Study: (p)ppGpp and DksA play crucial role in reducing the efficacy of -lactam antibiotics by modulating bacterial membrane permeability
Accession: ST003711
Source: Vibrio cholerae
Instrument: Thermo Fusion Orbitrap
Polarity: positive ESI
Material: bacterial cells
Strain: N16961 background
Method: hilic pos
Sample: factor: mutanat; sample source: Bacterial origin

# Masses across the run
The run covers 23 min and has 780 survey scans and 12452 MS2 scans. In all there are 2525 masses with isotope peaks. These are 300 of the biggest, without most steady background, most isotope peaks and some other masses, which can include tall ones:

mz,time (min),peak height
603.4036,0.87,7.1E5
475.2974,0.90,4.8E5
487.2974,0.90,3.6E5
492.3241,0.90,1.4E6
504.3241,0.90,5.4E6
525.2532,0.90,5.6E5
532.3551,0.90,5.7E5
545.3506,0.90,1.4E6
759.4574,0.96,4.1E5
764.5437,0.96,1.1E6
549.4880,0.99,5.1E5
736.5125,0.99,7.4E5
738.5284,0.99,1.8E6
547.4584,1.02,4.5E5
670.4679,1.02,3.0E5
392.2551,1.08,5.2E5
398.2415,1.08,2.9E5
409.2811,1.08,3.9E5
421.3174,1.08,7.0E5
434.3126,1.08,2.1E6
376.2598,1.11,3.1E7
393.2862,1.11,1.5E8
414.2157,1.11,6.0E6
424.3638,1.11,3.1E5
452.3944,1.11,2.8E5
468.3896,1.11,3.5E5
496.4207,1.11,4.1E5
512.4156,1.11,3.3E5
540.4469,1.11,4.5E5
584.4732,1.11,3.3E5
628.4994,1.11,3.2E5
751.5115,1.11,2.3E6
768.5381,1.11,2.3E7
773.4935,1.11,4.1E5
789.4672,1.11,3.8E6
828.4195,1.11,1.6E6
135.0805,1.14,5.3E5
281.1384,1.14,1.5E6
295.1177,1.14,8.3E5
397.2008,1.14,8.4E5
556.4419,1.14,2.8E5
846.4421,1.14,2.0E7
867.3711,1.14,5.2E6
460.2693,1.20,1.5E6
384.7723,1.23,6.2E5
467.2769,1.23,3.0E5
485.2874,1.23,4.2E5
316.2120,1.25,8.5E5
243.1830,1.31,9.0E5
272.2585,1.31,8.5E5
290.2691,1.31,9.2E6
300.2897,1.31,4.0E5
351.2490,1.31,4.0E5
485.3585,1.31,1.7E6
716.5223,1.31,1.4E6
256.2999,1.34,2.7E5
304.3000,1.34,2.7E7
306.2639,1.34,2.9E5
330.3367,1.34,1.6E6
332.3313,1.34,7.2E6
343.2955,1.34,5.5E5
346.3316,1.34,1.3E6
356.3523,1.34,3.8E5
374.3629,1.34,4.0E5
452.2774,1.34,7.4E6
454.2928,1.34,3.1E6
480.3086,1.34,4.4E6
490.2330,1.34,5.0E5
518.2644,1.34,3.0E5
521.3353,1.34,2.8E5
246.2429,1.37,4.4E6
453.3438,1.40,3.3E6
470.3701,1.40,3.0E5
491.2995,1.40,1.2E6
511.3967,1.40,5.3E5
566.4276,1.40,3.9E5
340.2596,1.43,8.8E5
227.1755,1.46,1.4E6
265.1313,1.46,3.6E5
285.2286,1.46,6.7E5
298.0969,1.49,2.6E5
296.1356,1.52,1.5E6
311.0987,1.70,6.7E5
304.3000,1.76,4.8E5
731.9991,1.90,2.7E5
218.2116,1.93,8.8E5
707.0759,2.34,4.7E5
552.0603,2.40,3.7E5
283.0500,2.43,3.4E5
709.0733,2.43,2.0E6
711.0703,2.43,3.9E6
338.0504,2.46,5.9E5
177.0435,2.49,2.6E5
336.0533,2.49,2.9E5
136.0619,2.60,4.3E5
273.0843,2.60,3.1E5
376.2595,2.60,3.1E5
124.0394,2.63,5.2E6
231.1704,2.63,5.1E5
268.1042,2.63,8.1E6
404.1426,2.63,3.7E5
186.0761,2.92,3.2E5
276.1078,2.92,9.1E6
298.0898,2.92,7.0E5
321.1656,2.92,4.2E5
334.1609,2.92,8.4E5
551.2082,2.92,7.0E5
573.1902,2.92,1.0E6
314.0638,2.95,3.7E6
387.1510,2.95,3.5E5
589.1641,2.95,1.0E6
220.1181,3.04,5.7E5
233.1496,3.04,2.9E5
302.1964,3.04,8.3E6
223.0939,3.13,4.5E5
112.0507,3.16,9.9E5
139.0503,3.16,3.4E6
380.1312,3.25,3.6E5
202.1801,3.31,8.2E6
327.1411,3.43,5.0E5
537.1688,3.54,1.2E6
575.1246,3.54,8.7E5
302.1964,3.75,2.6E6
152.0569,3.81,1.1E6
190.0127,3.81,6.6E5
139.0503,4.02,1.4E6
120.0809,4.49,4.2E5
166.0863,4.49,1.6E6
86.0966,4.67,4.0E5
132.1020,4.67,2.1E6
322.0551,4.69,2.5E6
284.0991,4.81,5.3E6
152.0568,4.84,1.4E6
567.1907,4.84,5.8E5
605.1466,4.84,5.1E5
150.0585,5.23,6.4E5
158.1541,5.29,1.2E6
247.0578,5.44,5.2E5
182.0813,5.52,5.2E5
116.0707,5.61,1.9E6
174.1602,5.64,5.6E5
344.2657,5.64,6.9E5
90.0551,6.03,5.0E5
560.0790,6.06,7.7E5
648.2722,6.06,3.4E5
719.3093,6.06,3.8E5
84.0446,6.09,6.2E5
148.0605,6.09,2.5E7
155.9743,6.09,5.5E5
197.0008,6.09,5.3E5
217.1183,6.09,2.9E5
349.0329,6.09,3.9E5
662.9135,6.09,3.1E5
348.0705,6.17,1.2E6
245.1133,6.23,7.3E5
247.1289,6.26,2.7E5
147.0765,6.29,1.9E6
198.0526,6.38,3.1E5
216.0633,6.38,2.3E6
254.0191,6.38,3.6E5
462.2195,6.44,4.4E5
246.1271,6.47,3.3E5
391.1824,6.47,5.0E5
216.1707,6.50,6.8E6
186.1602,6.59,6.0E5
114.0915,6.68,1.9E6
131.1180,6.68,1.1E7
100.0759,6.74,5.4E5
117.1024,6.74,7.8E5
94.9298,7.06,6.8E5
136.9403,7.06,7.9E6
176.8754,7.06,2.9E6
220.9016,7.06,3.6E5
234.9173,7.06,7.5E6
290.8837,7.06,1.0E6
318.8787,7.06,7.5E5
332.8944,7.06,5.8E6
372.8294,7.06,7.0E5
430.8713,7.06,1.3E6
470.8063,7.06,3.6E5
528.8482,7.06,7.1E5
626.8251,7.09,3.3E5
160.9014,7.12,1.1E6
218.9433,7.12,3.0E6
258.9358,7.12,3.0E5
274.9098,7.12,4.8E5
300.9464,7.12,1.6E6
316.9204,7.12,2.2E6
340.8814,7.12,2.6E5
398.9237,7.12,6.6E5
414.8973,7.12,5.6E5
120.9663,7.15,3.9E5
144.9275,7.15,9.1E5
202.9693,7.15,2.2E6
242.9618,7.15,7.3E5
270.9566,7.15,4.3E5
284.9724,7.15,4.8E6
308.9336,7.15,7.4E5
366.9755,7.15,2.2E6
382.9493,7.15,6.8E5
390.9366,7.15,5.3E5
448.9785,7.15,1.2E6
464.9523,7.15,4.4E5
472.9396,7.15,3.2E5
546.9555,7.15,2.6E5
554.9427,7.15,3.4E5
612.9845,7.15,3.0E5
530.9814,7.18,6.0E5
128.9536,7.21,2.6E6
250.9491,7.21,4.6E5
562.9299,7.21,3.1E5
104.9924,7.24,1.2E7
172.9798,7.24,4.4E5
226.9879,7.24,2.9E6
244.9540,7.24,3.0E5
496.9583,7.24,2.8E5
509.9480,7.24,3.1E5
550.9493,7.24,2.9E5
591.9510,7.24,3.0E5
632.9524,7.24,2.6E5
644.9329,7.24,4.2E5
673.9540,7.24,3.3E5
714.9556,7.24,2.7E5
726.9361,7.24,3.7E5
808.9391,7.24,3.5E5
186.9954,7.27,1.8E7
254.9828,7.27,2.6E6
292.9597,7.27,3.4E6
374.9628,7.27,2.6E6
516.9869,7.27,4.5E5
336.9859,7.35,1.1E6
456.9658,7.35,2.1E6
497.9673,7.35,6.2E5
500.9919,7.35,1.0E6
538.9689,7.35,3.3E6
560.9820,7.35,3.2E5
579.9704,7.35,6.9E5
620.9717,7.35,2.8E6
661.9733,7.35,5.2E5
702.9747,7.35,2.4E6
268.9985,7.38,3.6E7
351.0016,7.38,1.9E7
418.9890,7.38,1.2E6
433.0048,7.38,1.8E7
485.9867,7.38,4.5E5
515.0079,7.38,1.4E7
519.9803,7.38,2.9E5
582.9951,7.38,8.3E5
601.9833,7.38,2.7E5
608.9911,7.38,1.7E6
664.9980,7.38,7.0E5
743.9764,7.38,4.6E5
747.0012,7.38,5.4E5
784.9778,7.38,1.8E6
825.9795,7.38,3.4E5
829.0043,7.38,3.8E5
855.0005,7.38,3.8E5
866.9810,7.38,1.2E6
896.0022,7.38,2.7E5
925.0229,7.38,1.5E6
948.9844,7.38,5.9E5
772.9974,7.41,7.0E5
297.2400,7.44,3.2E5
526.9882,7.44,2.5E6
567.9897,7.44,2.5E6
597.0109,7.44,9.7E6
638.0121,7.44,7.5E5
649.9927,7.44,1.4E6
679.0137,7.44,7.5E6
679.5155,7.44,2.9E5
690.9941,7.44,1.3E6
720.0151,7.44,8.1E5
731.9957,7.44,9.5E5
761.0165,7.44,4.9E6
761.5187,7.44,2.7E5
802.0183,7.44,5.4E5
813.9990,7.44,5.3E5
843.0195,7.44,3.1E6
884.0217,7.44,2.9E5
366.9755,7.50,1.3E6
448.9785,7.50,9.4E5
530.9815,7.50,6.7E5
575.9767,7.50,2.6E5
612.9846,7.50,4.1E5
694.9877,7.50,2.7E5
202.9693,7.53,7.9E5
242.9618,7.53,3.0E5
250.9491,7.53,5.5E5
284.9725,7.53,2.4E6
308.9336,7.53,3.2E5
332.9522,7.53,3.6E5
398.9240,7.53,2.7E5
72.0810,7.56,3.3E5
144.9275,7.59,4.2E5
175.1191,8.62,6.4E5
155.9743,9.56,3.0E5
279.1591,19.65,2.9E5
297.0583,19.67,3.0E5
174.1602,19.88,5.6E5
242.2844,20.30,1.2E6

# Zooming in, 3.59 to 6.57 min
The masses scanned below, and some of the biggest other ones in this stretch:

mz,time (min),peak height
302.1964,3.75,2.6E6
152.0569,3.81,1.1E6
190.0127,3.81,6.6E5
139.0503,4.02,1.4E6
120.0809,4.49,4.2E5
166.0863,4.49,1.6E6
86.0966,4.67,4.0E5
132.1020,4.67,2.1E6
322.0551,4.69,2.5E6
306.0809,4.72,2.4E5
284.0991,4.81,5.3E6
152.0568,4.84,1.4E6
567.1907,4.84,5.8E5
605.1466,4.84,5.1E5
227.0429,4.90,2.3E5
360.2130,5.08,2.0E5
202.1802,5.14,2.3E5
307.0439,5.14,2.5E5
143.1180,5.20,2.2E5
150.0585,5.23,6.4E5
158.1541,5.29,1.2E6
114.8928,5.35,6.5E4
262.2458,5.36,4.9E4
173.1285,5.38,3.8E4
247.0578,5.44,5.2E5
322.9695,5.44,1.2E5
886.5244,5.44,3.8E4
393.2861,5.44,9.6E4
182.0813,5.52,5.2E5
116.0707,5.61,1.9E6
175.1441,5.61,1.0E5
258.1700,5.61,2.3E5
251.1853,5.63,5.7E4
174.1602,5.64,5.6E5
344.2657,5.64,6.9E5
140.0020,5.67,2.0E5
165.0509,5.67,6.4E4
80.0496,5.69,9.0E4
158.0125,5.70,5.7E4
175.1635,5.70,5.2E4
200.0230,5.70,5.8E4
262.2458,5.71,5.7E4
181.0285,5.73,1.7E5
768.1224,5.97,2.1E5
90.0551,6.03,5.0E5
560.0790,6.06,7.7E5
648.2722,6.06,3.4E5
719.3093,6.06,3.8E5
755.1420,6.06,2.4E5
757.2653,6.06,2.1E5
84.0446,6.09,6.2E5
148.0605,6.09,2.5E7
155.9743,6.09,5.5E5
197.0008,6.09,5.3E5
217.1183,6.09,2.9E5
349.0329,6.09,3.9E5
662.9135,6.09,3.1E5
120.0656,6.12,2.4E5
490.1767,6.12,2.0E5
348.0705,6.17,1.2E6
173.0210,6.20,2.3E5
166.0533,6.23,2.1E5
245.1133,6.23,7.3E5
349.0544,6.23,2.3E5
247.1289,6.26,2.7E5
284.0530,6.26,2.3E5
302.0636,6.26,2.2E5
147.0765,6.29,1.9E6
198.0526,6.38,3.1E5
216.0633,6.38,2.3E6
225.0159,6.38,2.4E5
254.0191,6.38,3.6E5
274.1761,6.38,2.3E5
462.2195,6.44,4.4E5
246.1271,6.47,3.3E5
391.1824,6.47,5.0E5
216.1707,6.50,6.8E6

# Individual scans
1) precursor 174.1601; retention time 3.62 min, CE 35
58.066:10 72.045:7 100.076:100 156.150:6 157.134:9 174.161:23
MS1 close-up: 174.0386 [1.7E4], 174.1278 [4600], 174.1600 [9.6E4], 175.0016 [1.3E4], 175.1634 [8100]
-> The ion is C8H20N3O+. Class: Carboxylic acids and derivatives.
Fragment ions:
  174.161 C8H20N3O+ (precursor)
  157.134 C8H17N2O+ loss of NH3
  156.150 C8H18N3+ loss of H2O
  100.076 C5H10NO+ loss of C3H10N2
  72.045 C3H6NO+
  58.066 C3H8N+

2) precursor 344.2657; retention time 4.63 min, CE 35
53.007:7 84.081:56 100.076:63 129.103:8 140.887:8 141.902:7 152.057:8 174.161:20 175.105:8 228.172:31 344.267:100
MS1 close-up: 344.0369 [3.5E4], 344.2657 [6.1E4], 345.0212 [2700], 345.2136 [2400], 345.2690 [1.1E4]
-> No confident match or formula.

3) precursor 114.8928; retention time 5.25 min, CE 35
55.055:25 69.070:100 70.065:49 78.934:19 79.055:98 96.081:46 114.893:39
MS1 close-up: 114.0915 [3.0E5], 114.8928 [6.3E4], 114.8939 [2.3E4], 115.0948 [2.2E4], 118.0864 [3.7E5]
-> No annotation. The spectrum may be mixed.

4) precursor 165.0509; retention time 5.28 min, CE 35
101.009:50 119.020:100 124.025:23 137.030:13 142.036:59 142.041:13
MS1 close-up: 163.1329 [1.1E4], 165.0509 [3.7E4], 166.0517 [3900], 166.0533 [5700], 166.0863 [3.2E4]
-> Likely magnesium adduct ion: MgC6H9N2O2+.

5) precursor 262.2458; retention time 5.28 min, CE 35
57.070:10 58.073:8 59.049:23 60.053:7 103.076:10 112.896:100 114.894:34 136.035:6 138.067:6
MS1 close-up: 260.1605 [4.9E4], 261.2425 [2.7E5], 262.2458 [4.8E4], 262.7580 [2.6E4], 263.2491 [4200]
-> The ion is C15H33O3+. What was isolated is the M+1 isotope of that ion.

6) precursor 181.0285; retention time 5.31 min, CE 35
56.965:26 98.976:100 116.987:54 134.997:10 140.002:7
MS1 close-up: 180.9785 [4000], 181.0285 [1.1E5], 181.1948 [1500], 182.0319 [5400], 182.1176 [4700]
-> Likely inorganic or metal-containing ion.

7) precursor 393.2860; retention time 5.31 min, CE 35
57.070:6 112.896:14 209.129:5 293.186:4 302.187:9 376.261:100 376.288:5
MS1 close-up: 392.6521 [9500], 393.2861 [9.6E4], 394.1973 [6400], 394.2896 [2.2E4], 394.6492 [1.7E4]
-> Tentatively CC(C)(C)C(=O)Nc1cc(NC(=O)C(C)(C)C)cc(NC(=O)C(C)(C)C)c1 (C21H33N3O3, [M+NH4]+). Class: Benzene and substituted derivatives. This scan alone may not settle the call.
Fragment ions:
  376.261 C21H34N3O3+ loss of NH3
  293.186 C16H25N2O3+
  209.129 C11H17N2O2+
  57.070 C4H9+
Candidates for C21H33N3O3 [M+NH4]+, with the chance of each:
  0.61 CC(C)(C)C(=O)Nc1cc(NC(=O)C(C)(C)C)cc(NC(=O)C(C)(C)C)c1
  0.04 N-[3,5-bis(2-methylbutanoylamino)phenyl]-2-methylbutanamide, CCC(C)C(=O)Nc1cc(NC(=O)C(C)CC)cc(NC(=O)C(C)CC)c1
  0.35 none of these

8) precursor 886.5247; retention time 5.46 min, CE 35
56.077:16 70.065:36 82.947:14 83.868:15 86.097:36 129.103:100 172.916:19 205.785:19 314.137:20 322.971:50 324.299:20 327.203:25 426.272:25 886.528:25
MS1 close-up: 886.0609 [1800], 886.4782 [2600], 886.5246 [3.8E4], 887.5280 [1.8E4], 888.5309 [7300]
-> Unassigned.

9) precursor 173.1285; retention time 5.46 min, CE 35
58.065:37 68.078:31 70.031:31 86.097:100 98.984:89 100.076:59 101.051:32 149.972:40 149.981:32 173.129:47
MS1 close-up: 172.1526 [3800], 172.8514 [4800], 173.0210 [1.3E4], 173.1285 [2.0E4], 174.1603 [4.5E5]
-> Ion formula probably C8H17N2O2+. Much of the strong signal is not assigned to this ion. The spectrum may be mixed.

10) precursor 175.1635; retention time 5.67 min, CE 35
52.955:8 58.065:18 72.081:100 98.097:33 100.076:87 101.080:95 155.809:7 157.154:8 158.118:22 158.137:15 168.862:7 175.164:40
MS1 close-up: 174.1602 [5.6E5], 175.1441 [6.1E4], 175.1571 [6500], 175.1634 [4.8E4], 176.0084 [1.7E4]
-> Tentatively N-[3-(3-aminopropylamino)propyl]acetamide, CC(=O)NCCCNCCCN (C8H19N3O, [M+H]+). Class: Carboxylic acids and derivatives. What was isolated is the M+1 isotope of that ion. The spectrum may be mixed.

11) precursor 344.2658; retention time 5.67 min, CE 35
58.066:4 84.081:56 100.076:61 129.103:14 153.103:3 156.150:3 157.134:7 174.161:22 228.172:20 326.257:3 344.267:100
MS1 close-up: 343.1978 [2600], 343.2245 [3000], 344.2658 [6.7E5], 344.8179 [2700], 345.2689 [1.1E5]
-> Best formula C16H33N5O3 as [M+H]+; not identified further.
Fragment ions:
  344.267 C16H34N5O3+ (precursor)
  326.257 C16H32N5O2+ loss of H2O
  228.172 C11H22N3O2+
  174.161 C8H20N3O+
  157.134 C8H17N2O+
  156.150 C8H18N3+
  153.103 C8H13N2O+
  129.103 C6H13N2O+
  100.076 C5H10NO+
  84.081 C5H10N+
  58.066 C3H8N+

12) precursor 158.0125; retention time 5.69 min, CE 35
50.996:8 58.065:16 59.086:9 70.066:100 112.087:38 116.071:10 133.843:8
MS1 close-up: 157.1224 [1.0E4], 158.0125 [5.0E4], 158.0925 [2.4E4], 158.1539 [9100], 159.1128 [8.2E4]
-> Not annotated.

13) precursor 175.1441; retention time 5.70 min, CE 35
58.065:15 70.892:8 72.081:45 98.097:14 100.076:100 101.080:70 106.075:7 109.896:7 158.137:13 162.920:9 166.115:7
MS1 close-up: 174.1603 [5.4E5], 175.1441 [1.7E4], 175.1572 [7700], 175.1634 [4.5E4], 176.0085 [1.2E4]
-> The ion is C8H19N2O2+. This scan alone may not settle the call. The spectrum may be mixed.
Fragment ions:
  100.076 C5H10NO+ loss of C3H9NO
  98.097 C6H12N+ loss of C2H7NO2
  72.081 C4H10N+
  58.065 C3H8N+
Candidates for C8H15NO2 [M+NH4]+, with the chance of each:
  0.29 2-(Dimethylamino)ethyl methacrylate, C=C(C)C(=O)OCCN(C)C
  0.71 none of these

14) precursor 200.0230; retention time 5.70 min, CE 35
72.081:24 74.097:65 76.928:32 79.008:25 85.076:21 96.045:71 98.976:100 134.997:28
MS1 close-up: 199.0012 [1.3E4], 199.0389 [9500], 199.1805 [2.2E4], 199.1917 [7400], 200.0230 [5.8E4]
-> Likely inorganic or metal-containing ion. This scan alone may not settle the call.

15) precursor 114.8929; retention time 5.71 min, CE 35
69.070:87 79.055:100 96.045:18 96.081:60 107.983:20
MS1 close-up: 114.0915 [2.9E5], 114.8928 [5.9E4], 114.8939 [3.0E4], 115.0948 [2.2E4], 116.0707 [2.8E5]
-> No confident match or formula. The spectrum may be mixed.

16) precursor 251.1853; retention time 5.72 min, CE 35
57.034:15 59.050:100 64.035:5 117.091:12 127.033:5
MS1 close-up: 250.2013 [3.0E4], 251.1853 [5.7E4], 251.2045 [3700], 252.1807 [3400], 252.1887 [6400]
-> [M+H]+ of C12H26O5; a weak lead is Tetrapropylene glycol, CC(O)COC(C)COC(C)COC(C)CO or something close to it. Class: Organooxygen compounds.
Fragment ions:
  117.091 C6H13O2+
  59.050 C3H7O+
  57.034 C3H5O+
Candidates for C12H26O5 [M+H]+, with the chance of each:
  0.38 Tetrapropylene glycol, CC(O)COC(C)COC(C)COC(C)CO
  0.07 CC(O)COCC(C)OC(C)COCC(C)O
  0.06 1-[2-[2-(2-hydroxypropoxy)propoxy]propoxy]propan-2-ol, CC(O)COCC(C)OCC(C)OCC(C)O
  0.04 3-[3-[3-(3-hydroxypropoxy)propoxy]propoxy]propan-1-ol, OCCCOCCCOCCCOCCCO
  0.45 none of these

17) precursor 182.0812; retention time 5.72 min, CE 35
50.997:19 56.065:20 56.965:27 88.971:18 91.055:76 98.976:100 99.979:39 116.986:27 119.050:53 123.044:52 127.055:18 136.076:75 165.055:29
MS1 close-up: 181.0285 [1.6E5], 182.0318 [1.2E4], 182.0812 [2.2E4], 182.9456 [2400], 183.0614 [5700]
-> Tentatively Tyrosine, NC(Cc1ccc(O)cc1)C(=O)O (C9H11NO3, [M+H]+). Class: Carboxylic acids and derivatives.
Fragment ions:
  165.055 C9H9O3+ loss of NH3
  136.076 C8H10NO+ loss of CH2O2
  123.044 C7H7O2+ loss of C2H5NO
  119.050 C8H7O+ loss of CH5NO2
  91.055 C7H7+ loss of C2H5NO3
Candidates for C9H11NO3 [M+H]+, with the chance of each:
  0.57 Tyrosine, NC(Cc1ccc(O)cc1)C(=O)O
  0.43 none of these

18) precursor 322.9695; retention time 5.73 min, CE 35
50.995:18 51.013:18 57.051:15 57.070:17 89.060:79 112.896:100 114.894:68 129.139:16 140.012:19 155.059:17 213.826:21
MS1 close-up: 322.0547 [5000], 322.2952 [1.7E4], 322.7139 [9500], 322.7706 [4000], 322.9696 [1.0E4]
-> Likely inorganic or metal-containing ion. The spectrum may be mixed.

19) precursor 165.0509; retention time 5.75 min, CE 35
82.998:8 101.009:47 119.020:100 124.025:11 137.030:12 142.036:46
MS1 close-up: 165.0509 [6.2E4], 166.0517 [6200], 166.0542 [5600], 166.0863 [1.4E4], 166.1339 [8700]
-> Likely magnesium adduct ion: MgC6H9N2O2+.

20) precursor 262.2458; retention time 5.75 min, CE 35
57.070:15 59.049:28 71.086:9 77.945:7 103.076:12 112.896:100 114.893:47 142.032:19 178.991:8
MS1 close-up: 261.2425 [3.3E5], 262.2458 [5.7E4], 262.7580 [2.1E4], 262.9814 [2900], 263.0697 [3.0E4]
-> The ion is C15H33O3+. What was isolated is the M+1 isotope of that ion.

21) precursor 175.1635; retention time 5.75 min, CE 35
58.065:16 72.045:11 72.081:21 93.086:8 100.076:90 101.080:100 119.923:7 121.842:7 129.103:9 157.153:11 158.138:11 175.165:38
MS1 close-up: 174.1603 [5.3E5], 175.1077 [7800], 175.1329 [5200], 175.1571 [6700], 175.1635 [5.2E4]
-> The ion is C8H20N3O+. Class: Carboxylic acids and derivatives. What was isolated is the M+1 isotope of that ion.

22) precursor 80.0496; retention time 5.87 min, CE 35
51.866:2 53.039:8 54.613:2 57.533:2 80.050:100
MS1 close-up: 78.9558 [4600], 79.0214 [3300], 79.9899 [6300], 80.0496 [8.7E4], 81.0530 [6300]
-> The ion is C5H6N+. This scan alone may not settle the call.
Fragment ions:
  80.050 C5H6N+ (precursor)
  53.039 C4H5+ loss of HCN

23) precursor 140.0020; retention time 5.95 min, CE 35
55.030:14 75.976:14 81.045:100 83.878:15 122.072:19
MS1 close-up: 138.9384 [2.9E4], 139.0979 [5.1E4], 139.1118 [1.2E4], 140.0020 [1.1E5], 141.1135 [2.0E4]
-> No confident match or formula.

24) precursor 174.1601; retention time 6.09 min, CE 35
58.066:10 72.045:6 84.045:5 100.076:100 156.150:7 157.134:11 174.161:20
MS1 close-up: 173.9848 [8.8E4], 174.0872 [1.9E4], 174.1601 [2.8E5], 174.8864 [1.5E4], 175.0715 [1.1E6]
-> This mass peaks at the same time as that of scan 11, whose fragments include this mass, so it may be a piece broken off in the ion source. Without that clue: The ion is C8H20N3O+. Class: Carboxylic acids and derivatives.
Fragment ions:
  174.161 C8H20N3O+ (precursor)
  157.134 C8H17N2O+ loss of NH3
  156.150 C8H18N3+ loss of H2O
  100.076 C5H10NO+ loss of C3H10N2
  84.045 C4H6NO+
  72.045 C3H6NO+
  58.066 C3H8N+

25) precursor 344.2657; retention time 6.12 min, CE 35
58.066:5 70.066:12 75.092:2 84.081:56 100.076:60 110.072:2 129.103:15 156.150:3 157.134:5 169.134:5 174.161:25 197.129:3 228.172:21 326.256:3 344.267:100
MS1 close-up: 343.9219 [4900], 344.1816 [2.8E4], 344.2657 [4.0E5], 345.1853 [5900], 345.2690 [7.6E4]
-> Best formula C16H33N5O3 as [M+H]+; not identified further.
Fragment ions:
  344.267 C16H34N5O3+ (precursor)
  326.256 C16H32N5O2+ loss of H2O
  228.172 C11H22N3O2+
  197.129 C10H17N2O2+
  174.161 C8H20N3O+
  169.134 C9H17N2O+
  157.134 C8H17N2O+
  156.150 C8H18N3+
  129.103 C6H13N2O+
  110.072 C5H8N3+
  100.076 C5H10NO+
  84.081 C5H10N+
  75.092 C3H11N2+
  70.066 C4H8N+
  58.066 C3H8N+

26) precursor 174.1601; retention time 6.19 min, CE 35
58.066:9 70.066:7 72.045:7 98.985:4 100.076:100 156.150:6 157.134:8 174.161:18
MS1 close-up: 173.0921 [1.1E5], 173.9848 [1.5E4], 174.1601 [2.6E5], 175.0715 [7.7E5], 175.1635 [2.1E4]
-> This mass peaks at the same time as that of scan 11, whose fragments include this mass, so it may be a piece formed before the scan. Going by this scan only: The ion is C8H20N3O+. Class: Carboxylic acids and derivatives.
Fragment ions:
  174.161 C8H20N3O+ (precursor)
  157.134 C8H17N2O+ loss of NH3
  156.150 C8H18N3+ loss of H2O
  100.076 C5H10NO+ loss of C3H10N2
  72.045 C3H6NO+
  70.066 C4H8N+
  58.066 C3H8N+

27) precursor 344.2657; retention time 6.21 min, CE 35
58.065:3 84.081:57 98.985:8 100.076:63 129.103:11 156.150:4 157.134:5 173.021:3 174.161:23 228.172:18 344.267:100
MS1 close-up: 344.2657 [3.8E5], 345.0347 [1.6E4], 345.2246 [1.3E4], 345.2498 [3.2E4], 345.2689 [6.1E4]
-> Ion C16H34N5O3+; neutral C16H33N5O3, RDBE 3; structure open.
Fragment ions:
  344.267 C16H34N5O3+ (precursor)
  228.172 C11H22N3O2+
  174.161 C8H20N3O+
  157.134 C8H17N2O+
  156.150 C8H18N3+
  129.103 C6H13N2O+
  100.076 C5H10NO+
  84.081 C5H10N+
  58.065 C3H8N+

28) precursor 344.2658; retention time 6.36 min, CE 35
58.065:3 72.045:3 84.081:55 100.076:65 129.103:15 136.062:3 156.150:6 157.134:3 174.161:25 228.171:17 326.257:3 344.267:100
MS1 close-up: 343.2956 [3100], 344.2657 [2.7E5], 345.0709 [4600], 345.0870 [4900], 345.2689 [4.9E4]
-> No confident match or formula.

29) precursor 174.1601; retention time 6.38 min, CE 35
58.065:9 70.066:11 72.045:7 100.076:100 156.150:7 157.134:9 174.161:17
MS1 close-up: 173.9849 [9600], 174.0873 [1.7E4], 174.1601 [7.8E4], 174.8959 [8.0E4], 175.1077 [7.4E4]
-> This mass peaks at the same time as that of scan 11, whose fragments include this mass, so it may be a piece broken off in the ion source. Going by this scan only: [M+H]+ of C8H19N3O; a weak lead is N-[3-(3-aminopropylamino)propyl]acetamide, CC(=O)NCCCNCCCN or something close to it. Class: Carboxylic acids and derivatives. The spectrum may be mixed.
Fragment ions:
  174.161 C8H20N3O+ (precursor)
  157.134 C8H17N2O+ loss of NH3
  156.150 C8H18N3+ loss of H2O
  100.076 C5H10NO+ loss of C3H10N2
  72.045 C3H6NO+
  70.066 C4H8N+
  58.065 C3H8N+
Candidates for C8H19N3O [M+H]+, with the chance of each:
  0.38 N-[3-(3-aminopropylamino)propyl]acetamide, CC(=O)NCCCNCCCN
  0.62 none of these

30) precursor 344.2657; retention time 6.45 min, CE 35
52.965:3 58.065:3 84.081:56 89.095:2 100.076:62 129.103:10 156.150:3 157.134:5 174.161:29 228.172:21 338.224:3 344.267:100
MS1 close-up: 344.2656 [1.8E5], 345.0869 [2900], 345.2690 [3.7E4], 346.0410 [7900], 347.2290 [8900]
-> No annotation.

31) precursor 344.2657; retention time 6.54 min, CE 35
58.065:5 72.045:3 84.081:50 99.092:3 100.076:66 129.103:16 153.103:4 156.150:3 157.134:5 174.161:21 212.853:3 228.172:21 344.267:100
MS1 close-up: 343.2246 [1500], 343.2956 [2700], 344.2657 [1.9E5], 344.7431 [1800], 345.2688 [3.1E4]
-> Unknown.

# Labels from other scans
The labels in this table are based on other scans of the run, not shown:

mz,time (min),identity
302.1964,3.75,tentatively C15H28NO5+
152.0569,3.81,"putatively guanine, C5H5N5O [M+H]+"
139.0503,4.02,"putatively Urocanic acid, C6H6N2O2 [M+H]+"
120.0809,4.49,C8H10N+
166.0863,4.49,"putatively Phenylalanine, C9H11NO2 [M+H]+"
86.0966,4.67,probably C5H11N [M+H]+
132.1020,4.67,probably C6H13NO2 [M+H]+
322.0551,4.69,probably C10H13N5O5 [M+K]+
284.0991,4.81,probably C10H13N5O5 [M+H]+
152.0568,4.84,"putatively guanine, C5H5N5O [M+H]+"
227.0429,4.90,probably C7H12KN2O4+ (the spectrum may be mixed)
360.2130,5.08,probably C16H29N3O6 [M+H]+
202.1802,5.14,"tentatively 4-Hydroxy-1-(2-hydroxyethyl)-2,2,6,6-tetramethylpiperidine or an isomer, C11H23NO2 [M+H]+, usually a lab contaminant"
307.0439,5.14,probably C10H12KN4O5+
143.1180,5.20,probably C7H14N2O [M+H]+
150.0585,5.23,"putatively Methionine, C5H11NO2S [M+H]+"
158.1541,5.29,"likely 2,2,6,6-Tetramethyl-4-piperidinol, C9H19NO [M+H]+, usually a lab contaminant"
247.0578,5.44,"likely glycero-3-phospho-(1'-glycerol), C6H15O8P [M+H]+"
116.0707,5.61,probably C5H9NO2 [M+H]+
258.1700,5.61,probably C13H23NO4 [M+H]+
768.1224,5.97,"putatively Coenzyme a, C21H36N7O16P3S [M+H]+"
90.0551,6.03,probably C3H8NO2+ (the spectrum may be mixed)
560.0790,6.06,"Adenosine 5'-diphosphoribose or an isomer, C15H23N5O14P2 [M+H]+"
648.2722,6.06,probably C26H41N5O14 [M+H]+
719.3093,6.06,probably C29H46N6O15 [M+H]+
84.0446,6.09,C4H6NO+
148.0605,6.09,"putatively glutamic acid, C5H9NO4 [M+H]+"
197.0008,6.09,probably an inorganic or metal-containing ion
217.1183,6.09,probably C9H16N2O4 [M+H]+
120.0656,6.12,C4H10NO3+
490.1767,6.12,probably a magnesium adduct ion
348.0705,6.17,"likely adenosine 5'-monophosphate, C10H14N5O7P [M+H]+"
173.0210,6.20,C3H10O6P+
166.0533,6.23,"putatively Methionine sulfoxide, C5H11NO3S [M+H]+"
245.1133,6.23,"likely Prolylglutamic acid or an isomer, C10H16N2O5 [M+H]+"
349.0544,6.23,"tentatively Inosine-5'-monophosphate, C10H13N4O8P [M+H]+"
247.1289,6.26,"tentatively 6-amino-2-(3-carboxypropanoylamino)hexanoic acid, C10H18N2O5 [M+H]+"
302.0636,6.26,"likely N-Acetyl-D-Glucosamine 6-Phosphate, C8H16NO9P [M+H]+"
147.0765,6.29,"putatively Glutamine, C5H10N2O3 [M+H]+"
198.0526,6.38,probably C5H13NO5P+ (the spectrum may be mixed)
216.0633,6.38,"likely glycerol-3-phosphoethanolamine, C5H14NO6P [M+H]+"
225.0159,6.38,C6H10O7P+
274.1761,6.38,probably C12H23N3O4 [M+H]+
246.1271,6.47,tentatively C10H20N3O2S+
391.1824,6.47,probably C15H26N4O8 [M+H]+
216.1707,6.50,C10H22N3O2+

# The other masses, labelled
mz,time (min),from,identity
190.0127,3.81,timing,probably [M+K]+ of the molecule that gives 152.0569 (putatively guanine)
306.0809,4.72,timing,probably [M+Na]+ of the molecule that gives 284.0991 (C10H13N5O5)
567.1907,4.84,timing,probably [2M+H]+ of the molecule that gives 284.0991 (C10H13N5O5)
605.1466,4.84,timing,probably [2M+K]+ of the molecule that gives 284.0991 (C10H13N5O5)
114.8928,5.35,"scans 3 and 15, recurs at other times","unknown (perhaps background, or a peak's tail)"
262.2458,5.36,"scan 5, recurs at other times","perhaps an isotope peak of C15H33O3+ (perhaps background, or a peak's tail)"
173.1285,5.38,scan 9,tentatively C8H17N2O2+ (the spectrum may be mixed)
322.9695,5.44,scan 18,probably an inorganic or metal-containing ion
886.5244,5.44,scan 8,unknown
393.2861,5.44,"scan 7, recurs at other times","tentatively CC(C)(C)C(=O)Nc1cc(NC(=O)C(C)(C)C)cc(NC(=O)C(C)(C)C)c1, C21H33N3O3 [M+NH4]+, usually a lab contaminant (perhaps background, or a peak's tail)"
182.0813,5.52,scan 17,"tentatively Tyrosine, C9H11NO3 [M+H]+"
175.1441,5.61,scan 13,probably C8H19N2O2+ (the spectrum may be mixed)
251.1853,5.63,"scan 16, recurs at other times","tentatively Tetrapropylene glycol or an isomer, C12H26O5 [M+H]+, usually a lab contaminant (perhaps background, or a peak's tail)"
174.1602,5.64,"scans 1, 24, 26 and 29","tentatively N-[3-(3-aminopropylamino)propyl]acetamide or an isomer, C8H19N3O [M+H]+ (the spectrum may be mixed)"
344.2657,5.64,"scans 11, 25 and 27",probably C16H33N5O3 [M+H]+
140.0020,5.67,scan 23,unknown
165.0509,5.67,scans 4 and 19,probably a magnesium adduct ion
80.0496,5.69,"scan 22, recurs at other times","probably C5H6N+ (perhaps background, or a peak's tail)"
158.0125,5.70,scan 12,unknown
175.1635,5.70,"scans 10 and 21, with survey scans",probably an isotope peak of 174.1602
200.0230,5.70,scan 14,probably an inorganic or metal-containing ion
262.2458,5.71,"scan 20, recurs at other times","perhaps an isotope peak of C15H33O3+ (perhaps background, or a peak's tail)"
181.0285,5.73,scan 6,probably an inorganic or metal-containing ion
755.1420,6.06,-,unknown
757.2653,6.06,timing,probably [M+K]+ of the molecule that gives 719.3093 (C29H46N6O15)
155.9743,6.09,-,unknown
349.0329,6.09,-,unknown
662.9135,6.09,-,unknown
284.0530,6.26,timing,probably [M+H-H2O]+ of the molecule that gives 302.0636 (likely N-Acetyl-D-Glucosamine 6-Phosphate)
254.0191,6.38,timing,probably [M+K]+ of the molecule that gives 216.0633 (likely glycerol-3-phosphoethanolamine)
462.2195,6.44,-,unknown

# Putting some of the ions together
- At 3.81 min, 2 masses probably come from one molecule, putatively guanine (C5H5N5O): 152.0569 [M+H]+ and 190.0127 [M+K]+.
- At 4.81 min, 4 masses probably come from one molecule, C10H13N5O5: 284.0991 [M+H]+, 306.0809 [M+Na]+, 567.1907 [2M+H]+ and 605.1466 [2M+K]+.
- At 6.06 min, 2 masses probably come from one molecule, C29H46N6O15: 719.3093 [M+H]+ and 757.2653 [M+K]+.
- At 6.26 min, 2 masses probably come from one molecule, likely N-Acetyl-D-Glucosamine 6-Phosphate (C8H16NO9P): 302.0636 [M+H]+ and 284.0530 [M+H-H2O]+.
- At 6.38 min, 2 masses probably come from one molecule, likely glycerol-3-phosphoethanolamine (C5H14NO6P): 216.0633 [M+H]+ and 254.0191 [M+K]+.